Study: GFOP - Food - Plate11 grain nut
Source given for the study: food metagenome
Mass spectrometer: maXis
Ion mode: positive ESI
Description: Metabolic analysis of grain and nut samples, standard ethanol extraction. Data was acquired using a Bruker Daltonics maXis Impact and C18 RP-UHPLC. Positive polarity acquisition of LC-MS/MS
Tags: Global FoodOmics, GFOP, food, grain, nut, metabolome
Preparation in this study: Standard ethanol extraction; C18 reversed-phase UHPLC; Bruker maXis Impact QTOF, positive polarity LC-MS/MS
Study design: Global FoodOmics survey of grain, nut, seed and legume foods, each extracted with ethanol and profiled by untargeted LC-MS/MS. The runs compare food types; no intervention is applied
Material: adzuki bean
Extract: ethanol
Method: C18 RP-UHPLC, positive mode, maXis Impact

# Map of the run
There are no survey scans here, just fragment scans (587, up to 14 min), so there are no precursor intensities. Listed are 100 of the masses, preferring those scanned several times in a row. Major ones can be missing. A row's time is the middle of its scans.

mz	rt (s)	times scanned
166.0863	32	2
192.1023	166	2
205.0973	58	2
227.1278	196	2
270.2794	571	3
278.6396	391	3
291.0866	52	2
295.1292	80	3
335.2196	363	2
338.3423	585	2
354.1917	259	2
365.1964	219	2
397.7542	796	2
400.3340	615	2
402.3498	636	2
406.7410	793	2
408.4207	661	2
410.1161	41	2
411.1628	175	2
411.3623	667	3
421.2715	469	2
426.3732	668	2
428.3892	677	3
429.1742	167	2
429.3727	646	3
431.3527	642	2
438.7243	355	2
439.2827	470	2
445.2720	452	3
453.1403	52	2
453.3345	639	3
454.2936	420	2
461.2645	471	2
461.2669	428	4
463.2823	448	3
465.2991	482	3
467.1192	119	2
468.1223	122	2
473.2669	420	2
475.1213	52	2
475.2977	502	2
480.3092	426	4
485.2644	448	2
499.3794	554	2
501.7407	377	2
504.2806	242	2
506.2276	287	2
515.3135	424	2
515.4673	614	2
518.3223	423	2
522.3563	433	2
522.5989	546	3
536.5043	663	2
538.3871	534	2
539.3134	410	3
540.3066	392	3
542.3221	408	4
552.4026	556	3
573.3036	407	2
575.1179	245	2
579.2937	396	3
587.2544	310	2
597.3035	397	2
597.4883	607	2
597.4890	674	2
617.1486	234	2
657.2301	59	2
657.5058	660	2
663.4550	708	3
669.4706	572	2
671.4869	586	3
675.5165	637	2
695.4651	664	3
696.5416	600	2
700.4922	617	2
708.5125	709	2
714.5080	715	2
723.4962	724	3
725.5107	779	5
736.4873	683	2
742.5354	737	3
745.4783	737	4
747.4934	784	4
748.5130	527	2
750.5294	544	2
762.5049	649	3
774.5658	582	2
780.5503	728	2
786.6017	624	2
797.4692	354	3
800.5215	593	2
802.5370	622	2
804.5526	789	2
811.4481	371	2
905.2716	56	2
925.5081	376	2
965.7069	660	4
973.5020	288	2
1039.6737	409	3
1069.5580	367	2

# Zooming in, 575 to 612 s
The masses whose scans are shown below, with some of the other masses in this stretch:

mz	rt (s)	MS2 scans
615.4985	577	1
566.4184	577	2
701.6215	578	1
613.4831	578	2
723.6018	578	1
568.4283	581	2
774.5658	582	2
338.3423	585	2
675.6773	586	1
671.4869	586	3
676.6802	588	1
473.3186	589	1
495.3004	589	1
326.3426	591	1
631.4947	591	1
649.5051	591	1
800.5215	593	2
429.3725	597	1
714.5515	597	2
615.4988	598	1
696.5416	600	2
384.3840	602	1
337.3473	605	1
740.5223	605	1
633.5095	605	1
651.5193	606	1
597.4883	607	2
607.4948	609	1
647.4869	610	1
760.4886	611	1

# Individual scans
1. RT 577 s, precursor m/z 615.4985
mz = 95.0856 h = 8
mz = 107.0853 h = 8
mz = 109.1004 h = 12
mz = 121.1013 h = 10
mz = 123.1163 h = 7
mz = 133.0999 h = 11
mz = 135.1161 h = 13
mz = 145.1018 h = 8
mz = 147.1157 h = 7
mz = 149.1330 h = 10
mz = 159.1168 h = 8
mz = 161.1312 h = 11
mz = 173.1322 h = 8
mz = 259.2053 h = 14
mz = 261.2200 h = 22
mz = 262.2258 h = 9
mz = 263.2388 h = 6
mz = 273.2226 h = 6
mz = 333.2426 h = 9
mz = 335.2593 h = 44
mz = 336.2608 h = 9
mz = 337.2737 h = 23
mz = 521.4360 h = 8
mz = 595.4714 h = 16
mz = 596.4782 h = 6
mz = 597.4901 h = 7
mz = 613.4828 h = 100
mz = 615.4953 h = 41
Ion formula C39H67O5+; adduct and structure open.

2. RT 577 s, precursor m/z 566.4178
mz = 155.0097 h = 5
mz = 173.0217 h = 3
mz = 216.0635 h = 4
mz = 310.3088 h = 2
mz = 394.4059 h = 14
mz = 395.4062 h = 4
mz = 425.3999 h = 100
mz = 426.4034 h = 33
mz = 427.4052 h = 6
Level 3: LPE 24:0 | C29H60NO7P | [M+H]+. Branching and the place of the chain on the backbone are not determined.
Peak formulas, by exact mass:
- 425.3999 = C27H53O3+
- 216.0635 = C5H15NO6P+
- 155.0097 = C3H8O5P+

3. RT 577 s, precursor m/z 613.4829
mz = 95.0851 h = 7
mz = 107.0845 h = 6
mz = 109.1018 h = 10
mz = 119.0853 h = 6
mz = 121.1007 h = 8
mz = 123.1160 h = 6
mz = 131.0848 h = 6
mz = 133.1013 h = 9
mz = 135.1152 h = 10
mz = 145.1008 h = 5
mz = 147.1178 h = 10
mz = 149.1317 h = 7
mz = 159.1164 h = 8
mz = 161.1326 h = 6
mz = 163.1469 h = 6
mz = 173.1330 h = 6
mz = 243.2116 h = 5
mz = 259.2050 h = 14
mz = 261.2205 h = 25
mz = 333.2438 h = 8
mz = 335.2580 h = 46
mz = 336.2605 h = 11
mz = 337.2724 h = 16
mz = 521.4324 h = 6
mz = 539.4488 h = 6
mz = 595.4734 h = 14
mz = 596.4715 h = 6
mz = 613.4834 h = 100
Ion C39H65O5+, likely [M+H]+ of C39H64O5; structure open. Class: Glycerolipids.
Peak formulas, by exact mass:
- 613.4834 = C39H65O5+ (precursor)
- 595.4734 = C39H63O4+
- 335.2580 = C21H35O3+
- 261.2205 = C18H29O+
- 259.2050 = C18H27O+
- 243.2116 = C18H27+
- 173.1330 = C13H17+
- 161.1326 = C12H17+
- 159.1164 = C12H15+
- 149.1317 = C11H17+
- 145.1008 = C11H13+
- 133.1013 = C10H13+
- 131.0848 = C10H11+
- 123.1160 = C9H15+
- 121.1007 = C9H13+
- 119.0853 = C9H11+
- 109.1018 = C8H13+
- 95.0851 = C7H11+

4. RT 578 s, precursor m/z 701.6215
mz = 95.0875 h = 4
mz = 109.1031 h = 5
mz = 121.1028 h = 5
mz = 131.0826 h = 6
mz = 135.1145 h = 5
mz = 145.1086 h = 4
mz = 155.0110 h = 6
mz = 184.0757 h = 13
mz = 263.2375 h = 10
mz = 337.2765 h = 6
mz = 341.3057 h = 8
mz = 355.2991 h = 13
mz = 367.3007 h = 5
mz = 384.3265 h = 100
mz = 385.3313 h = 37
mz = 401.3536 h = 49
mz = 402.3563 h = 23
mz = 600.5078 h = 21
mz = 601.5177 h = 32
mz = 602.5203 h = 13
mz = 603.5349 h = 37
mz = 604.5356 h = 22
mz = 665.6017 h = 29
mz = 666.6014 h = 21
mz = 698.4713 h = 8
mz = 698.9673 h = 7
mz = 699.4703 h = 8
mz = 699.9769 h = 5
Ion formula probably C44H81N2O4+.
Peak formulas, by exact mass:
- 603.5349 = C39H71O4+
- 601.5177 = C39H69O4+
- 401.3536 = C26H45N2O+
- 384.3265 = C26H42NO+
- 355.2991 = C25H39O+
- 341.3057 = C21H41O3+
- 263.2375 = C18H31O+
- 184.0757 = C12H10NO+
Chance of each structure for C44H80N2O4 [M+H]+:
- 15% CCCCCCC(O)CCCCCCCCCCC(=O)NCc1cccc(CNC(=O)CCCCCCCCCCC(O)CCCCCC)c1
- 9% CCCCCCC(O)CCCCCCCCCCC(=O)NCc1ccc(CNC(=O)CCCCCCCCCCC(O)CCCCCC)cc1
- 4% CCCC(O)CCCCCCCCCCCCCC(=O)NCc1cccc(CNC(=O)CCCCCCCCCCCCCC(O)CCC)c1
- 3% CCC(O)CCCCCCCCCCCCCCC(=O)NCc1cccc(CNC(=O)CCCCCCCCCCCCCCC(O)CC)c1
- 3% CCCC(O)CCCCCCCCCCCCCC(=O)NCc1ccc(CNC(=O)CCCCCCCCCCCCCC(O)CCC)cc1
- 66% something else

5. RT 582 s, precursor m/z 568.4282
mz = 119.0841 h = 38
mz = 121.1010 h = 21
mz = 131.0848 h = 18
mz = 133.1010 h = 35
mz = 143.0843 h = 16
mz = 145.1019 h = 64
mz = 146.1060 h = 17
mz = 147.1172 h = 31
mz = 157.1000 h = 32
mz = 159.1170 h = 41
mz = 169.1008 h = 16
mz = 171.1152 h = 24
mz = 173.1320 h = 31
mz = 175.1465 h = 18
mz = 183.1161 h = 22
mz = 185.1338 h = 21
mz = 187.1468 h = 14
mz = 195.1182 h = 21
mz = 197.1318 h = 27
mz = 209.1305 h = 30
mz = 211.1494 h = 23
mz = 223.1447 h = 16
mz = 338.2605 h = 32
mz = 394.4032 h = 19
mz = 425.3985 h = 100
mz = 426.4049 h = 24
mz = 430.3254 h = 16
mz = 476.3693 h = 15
By mass alone: 173.1320 C13H17+, 169.1008 C13H13+, 159.1170 C12H15+, 147.1172 C11H15+, 133.1010 C10H13+, 121.1010 C9H13+.

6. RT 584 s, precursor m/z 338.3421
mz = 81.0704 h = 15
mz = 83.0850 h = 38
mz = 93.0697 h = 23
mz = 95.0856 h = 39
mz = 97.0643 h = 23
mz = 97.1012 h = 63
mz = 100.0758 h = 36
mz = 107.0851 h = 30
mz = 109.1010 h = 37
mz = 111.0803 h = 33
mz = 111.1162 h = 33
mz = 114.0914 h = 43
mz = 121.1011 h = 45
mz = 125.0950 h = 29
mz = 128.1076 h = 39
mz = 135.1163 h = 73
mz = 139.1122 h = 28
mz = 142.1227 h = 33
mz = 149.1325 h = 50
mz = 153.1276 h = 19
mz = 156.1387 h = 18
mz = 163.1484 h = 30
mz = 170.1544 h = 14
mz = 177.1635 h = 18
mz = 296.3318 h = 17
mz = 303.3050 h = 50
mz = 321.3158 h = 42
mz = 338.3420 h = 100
Ion formula C22H44NO+; adduct and structure open. Class: Fatty Acyls.
Peak formulas, by exact mass:
- 338.3420 = C22H44NO+ (precursor)
- 321.3158 = C22H41O+
- 303.3050 = C22H39+
- 296.3318 = C20H42N+
- 177.1635 = C13H21+
- 170.1544 = C10H20NO+
- 163.1484 = C12H19+
- 156.1387 = C9H18NO+
- 153.1276 = C10H17O+
- 149.1325 = C11H17+
- 142.1227 = C8H16NO+
- 139.1122 = C9H15O+
- 135.1163 = C10H15+
- 128.1076 = C7H14NO+
- 121.1011 = C9H13+
- 114.0914 = C6H12NO+
- 111.1162 = C8H15+
- 111.0803 = C7H11O+
- 109.1010 = C8H13+
- 107.0851 = C8H11+
- 100.0758 = C5H10NO+
- 97.1012 = C7H13+
- 97.0643 = C6H9O+
- 95.0856 = C7H11+
- 93.0697 = C7H9+
- 83.0850 = C6H11+
- 81.0704 = C6H9+

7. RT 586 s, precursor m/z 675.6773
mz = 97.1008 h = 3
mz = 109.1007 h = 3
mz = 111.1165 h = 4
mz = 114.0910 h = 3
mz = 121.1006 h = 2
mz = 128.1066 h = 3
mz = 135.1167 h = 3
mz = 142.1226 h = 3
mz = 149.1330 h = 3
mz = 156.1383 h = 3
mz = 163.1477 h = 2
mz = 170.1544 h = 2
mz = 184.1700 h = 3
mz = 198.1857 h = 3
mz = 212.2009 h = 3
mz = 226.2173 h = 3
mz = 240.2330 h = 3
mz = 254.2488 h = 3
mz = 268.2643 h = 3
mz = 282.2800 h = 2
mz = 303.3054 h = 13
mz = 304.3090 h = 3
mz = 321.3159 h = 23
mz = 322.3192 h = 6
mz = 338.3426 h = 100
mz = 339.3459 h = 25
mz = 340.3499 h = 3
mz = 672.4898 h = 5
Ion formula C44H87N2O2+; adduct and structure open. Class: Fatty Acyls.
Peak formulas, by exact mass:
- 338.3426 = C22H44NO+
- 321.3159 = C22H41O+
- 303.3054 = C22H39+
- 111.1165 = C8H15+

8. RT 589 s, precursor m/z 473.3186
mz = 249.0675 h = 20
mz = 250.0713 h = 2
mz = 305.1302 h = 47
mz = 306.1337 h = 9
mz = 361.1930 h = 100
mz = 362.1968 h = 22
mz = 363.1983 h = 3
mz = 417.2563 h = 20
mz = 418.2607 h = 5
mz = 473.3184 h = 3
Ion C29H46O3P+, likely [M+H]+ of C29H45O3P; structure open. Class: Benzene and substituted derivatives.
Peak formulas, by exact mass:
- 473.3184 = C29H46O3P+ (precursor)
- 417.2563 = C25H38O3P+
- 361.1930 = C21H30O3P+
- 305.1302 = C17H22O3P+
- 249.0675 = C13H14O3P+
Chance of each structure for C29H45O3P [M+H]+:
- 25% CC(C)(C)c1ccc(OP(C)(=O)Oc2ccc(C(C)(C)C)cc2C(C)(C)C)c(C(C)(C)C)c1
- 14% bis(2,4-ditert-butylphenyl) methyl phosphite, COP(Oc1ccc(C(C)(C)C)cc1C(C)(C)C)Oc1ccc(C(C)(C)C)cc1C(C)(C)C
- 11% Cc1cc(C(C)(C)C)c(OP(O)Oc2ccc(C(C)(C)C)cc2C(C)(C)C)c(C(C)(C)C)c1
- 50% something else

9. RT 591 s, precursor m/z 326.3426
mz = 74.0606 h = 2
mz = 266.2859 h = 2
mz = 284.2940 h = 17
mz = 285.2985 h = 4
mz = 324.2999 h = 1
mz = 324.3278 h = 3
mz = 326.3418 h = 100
Ion C21H44NO+, likely [M+H]+ of C21H43NO; structure open. Class: Fatty Acyls.
Peak formulas, by exact mass:
- 326.3418 = C21H44NO+ (precursor)
- 284.2940 = C18H38NO+
- 74.0606 = C3H8NO+
Chance of each structure for C21H43NO [M+H]+:
- 33% N-propan-2-yloctadecanamide, CCCCCCCCCCCCCCCCCC(=O)NC(C)C
- 3% 16-methyl-N-propan-2-ylheptadecanamide, CC(C)CCCCCCCCCCCCCCC(=O)NC(C)C
- 64% something else

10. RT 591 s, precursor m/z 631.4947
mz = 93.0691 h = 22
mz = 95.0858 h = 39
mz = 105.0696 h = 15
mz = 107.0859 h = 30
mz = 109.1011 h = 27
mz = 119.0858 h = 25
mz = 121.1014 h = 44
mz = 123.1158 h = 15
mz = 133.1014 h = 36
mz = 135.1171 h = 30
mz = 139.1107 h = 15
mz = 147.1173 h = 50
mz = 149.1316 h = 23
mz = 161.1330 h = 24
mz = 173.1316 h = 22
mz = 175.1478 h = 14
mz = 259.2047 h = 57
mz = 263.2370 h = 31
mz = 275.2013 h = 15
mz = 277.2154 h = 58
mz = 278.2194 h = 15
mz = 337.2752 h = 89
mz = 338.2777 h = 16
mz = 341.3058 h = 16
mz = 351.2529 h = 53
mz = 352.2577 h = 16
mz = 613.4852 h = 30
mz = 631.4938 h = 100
Ion formula C39H67O6+; adduct and structure open.
Peak formulas, by exact mass:
- 631.4938 = C39H67O6+ (precursor)
- 351.2529 = C21H35O4+
- 341.3058 = C21H41O3+
- 277.2154 = C18H29O2+
- 275.2013 = C18H27O2+
- 263.2370 = C18H31O+
- 259.2047 = C18H27O+
- 175.1478 = C13H19+
- 173.1316 = C13H17+
- 161.1330 = C12H17+
- 149.1316 = C11H17+
- 147.1173 = C11H15+
- 135.1171 = C10H15+
- 133.1014 = C10H13+
- 121.1014 = C9H13+
- 119.0858 = C9H11+
- 109.1011 = C8H13+
- 107.0859 = C8H11+
- 105.0696 = C8H9+
- 95.0858 = C7H11+
- 93.0691 = C7H9+

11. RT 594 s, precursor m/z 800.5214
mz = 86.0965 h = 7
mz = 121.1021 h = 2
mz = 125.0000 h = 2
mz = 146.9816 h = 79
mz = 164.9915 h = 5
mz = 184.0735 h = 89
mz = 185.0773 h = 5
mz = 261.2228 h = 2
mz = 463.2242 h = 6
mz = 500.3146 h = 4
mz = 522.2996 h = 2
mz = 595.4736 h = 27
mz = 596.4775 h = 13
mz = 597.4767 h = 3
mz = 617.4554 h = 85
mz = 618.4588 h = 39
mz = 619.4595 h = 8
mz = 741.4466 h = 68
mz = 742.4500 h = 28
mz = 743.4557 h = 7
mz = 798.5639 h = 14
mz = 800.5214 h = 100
Ion formula C44H76NNaO8P+; adduct and structure open. Class: Glycerophospholipids.
Peak formulas, by exact mass:
- 800.5214 = C44H76NNaO8P+ (precursor)
- 741.4466 = C41H67NaO8P+
- 595.4736 = C39H63O4+
- 500.3146 = C26H47NO6P+
- 463.2242 = C25H36O6P+
- 164.9915 = C2H7NaO5P+
- 146.9816 = C2H5NaO4P+
- 86.0965 = C5H12N+

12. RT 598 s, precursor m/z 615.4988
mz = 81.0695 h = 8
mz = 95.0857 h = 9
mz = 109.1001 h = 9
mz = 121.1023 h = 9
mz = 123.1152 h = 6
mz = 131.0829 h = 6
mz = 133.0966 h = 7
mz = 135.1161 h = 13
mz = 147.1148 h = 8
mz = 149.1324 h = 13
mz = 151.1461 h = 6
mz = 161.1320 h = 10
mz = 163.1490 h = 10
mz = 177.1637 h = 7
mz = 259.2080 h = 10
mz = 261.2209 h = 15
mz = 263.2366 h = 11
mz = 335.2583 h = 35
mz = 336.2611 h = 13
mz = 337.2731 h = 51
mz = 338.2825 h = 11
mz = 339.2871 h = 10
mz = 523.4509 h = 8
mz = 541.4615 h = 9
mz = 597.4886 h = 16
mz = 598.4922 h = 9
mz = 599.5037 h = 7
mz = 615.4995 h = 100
Ion formula probably C39H67O5+.
Peak formulas, by exact mass:
- 615.4995 = C39H67O5+ (precursor)
- 597.4886 = C39H65O4+
- 541.4615 = C36H61O3+
- 523.4509 = C36H59O2+
- 337.2731 = C21H37O3+
- 335.2583 = C21H35O3+
- 263.2366 = C18H31O+
- 261.2209 = C18H29O+
- 177.1637 = C13H21+
- 163.1490 = C12H19+
- 161.1320 = C12H17+
- 149.1324 = C11H17+
- 135.1161 = C10H15+
- 95.0857 = C7H11+
- 81.0695 = C6H9+

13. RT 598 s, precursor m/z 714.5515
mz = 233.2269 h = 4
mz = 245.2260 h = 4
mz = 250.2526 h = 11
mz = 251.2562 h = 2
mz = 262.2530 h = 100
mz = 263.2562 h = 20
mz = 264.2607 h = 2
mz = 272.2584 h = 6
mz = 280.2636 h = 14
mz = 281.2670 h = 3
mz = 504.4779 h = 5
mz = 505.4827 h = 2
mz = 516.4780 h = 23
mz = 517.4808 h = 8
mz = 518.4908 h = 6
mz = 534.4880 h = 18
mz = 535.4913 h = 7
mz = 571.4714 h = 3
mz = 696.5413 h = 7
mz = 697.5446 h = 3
A weak lead: HexCer 34:2;O3, C40H75NO9, [M+H]+.
Peak formulas, by exact mass:
- 696.5413 = C40H74NO8+
- 534.4880 = C34H64NO3+
- 516.4780 = C34H62NO2+
- 504.4779 = C33H62NO2+
- 280.2636 = C18H34NO+
- 272.2584 = C16H34NO2+
- 262.2530 = C18H32N+
- 250.2526 = C17H32N+
- 233.2269 = C17H29+

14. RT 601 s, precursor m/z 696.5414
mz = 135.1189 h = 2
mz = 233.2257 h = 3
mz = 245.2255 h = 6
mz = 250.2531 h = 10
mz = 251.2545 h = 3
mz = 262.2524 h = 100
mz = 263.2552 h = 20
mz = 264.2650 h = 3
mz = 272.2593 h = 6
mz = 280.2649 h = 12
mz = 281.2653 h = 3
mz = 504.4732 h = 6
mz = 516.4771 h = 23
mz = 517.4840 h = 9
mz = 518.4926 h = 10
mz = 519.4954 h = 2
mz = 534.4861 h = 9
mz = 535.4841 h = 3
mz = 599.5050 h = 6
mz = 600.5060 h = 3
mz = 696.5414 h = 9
Comes out with scan 13, and the two masses fit one molecule, C40H75NO9, as [M+H]+ there and [M+H-H2O]+ here. So this ion is probably C40H74NO8+.
Peak formulas, by exact mass:
- 696.5414 = C40H74NO8+ (precursor)
- 599.5050 = C39H67O4+
- 518.4926 = C34H64NO2+
- 517.4840 = C31H65O5+
- 516.4771 = C34H62NO2+
- 272.2593 = C16H34NO2+
- 262.2524 = C18H32N+
- 250.2531 = C17H32N+
- 245.2255 = C18H29+

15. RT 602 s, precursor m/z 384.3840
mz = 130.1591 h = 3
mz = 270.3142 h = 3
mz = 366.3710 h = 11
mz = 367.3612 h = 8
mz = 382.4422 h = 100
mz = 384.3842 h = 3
Ion formula C24H50NO2+; adduct and structure open. Some main peaks are unassigned, so the spectrum may be mixed.

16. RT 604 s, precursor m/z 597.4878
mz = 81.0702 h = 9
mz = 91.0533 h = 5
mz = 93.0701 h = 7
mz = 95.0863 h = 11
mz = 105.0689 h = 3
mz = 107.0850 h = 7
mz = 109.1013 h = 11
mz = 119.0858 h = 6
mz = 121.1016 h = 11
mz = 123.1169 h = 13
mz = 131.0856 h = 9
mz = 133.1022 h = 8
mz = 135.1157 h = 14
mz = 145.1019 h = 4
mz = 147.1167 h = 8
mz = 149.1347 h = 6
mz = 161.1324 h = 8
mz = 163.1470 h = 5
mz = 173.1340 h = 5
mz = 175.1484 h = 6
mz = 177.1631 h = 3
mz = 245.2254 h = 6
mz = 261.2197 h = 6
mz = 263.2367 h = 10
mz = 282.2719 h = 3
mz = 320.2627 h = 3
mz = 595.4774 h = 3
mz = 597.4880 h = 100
Ion formula C39H65O4+; adduct and structure open.
Peak formulas, by exact mass:
- 597.4880 = C39H65O4+ (precursor)
- 263.2367 = C18H31O+
- 245.2254 = C18H29+
- 177.1631 = C13H21+
- 175.1484 = C13H19+
- 161.1324 = C12H17+
- 147.1167 = C11H15+
- 145.1019 = C11H13+
- 131.0856 = C10H11+
- 123.1169 = C9H15+
- 121.1016 = C9H13+
- 119.0858 = C9H11+
- 109.1013 = C8H13+
- 107.0850 = C8H11+
- 105.0689 = C8H9+
- 95.0863 = C7H11+
- 93.0701 = C7H9+
- 91.0533 = C7H7+
- 81.0702 = C6H9+

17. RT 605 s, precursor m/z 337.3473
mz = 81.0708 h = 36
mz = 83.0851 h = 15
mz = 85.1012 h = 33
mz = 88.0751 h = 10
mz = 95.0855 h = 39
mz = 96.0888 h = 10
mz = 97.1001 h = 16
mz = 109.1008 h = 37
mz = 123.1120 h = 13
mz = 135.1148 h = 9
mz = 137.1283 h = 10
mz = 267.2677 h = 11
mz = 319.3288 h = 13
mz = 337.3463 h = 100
Ion formula probably C23H45O+.
Peak formulas, by exact mass:
- 337.3463 = C23H45O+ (precursor)
- 267.2677 = C18H35O+
- 109.1008 = C8H13+
- 95.0855 = C7H11+
- 85.1012 = C6H13+
- 83.0851 = C6H11+
- 81.0708 = C6H9+

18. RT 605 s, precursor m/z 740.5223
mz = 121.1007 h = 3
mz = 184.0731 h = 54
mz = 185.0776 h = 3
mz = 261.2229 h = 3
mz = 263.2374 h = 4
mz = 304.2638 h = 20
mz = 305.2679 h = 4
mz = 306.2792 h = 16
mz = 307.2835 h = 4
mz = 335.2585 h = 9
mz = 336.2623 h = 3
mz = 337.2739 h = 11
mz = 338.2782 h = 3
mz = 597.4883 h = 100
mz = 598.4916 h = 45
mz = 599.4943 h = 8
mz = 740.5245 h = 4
Ion formula C41H75NO8P+; adduct and structure open. Class: Glycerophospholipids.
Peak formulas, by exact mass:
- 740.5245 = C41H75NO8P+ (precursor)
- 597.4883 = C39H65O4+
- 337.2739 = C21H37O3+
- 335.2585 = C21H35O3+
- 306.2792 = C20H36NO+
- 304.2638 = C20H34NO+
- 184.0731 = C5H15NO4P+

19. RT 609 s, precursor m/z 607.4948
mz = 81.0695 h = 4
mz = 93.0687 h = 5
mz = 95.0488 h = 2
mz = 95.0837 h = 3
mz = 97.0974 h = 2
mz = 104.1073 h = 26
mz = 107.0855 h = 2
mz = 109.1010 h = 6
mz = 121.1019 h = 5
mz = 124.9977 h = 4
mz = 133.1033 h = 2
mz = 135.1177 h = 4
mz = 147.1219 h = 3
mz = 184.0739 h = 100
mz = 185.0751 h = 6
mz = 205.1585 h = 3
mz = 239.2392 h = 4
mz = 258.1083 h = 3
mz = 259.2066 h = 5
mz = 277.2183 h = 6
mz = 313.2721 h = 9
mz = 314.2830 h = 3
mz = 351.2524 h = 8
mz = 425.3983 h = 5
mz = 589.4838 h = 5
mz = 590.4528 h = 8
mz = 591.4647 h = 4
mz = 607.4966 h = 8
By mass alone: 109.1010 C8H13+, 104.1073 C5H14NO+. Often a marker: 104.1073 (choline); isomers are possible. Candidate ion formulas, none certain: C38H63N4O2+ 0.08.

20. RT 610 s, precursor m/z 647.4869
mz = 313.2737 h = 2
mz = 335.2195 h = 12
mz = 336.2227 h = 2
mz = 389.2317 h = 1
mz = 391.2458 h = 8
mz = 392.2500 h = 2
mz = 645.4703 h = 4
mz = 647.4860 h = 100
Ion C37H68NaO7+, likely [M+Na]+ of C37H68O7; structure open.
Peak formulas, by exact mass:
- 647.4860 = C37H68NaO7+ (precursor)
- 391.2458 = C21H36NaO5+
- 335.2195 = C18H32NaO4+
- 313.2737 = C19H37O3+

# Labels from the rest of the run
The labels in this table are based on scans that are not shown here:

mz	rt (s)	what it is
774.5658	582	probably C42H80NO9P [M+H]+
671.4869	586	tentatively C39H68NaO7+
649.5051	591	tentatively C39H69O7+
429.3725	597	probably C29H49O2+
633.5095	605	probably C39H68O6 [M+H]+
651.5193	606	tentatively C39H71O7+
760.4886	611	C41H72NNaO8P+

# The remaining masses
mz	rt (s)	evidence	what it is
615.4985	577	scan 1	probably C39H67O5+
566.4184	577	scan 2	LPE 24:0, C29H60NO7P [M+H]+
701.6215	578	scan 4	tentatively C44H81N2O4+
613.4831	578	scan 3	probably C39H64O5 [M+H]+
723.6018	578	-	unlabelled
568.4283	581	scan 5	unlabelled
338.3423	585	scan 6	C22H44NO+
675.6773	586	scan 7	C44H87N2O2+
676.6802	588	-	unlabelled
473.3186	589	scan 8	probably C29H45O3P [M+H]+
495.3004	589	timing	probably [M+Na]+ of the molecule that gives 473.3186 (C29H45O3P)
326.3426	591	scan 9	probably C21H43NO [M+H]+
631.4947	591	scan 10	C39H67O6+
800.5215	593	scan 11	C44H76NNaO8P+
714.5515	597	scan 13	tentatively HexCer 34:2;O3, C40H75NO9 [M+H]+
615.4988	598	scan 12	tentatively C39H67O5+
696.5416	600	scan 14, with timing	probably [M+H-H2O]+ of the molecule that gives 714.5515 (tentatively HexCer 34:2;O3)
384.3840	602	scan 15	probably C24H50NO2+ (the spectrum may be mixed)
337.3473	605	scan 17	tentatively C23H45O+
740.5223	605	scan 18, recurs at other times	C41H75NO8P+ (perhaps background, or a peak's tail)
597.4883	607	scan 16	C39H65O4+
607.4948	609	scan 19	unlabelled
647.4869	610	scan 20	probably C37H68O7 [M+Na]+

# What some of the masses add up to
- At 589 s, 2 masses probably come from one molecule, C29H45O3P: 473.3186 [M+H]+ and 495.3004 [M+Na]+.
- At 597 s, 2 masses probably come from one molecule, tentatively HexCer 34:2;O3 (C40H75NO9): 714.5515 [M+H]+ and 696.5416 [M+H-H2O]+.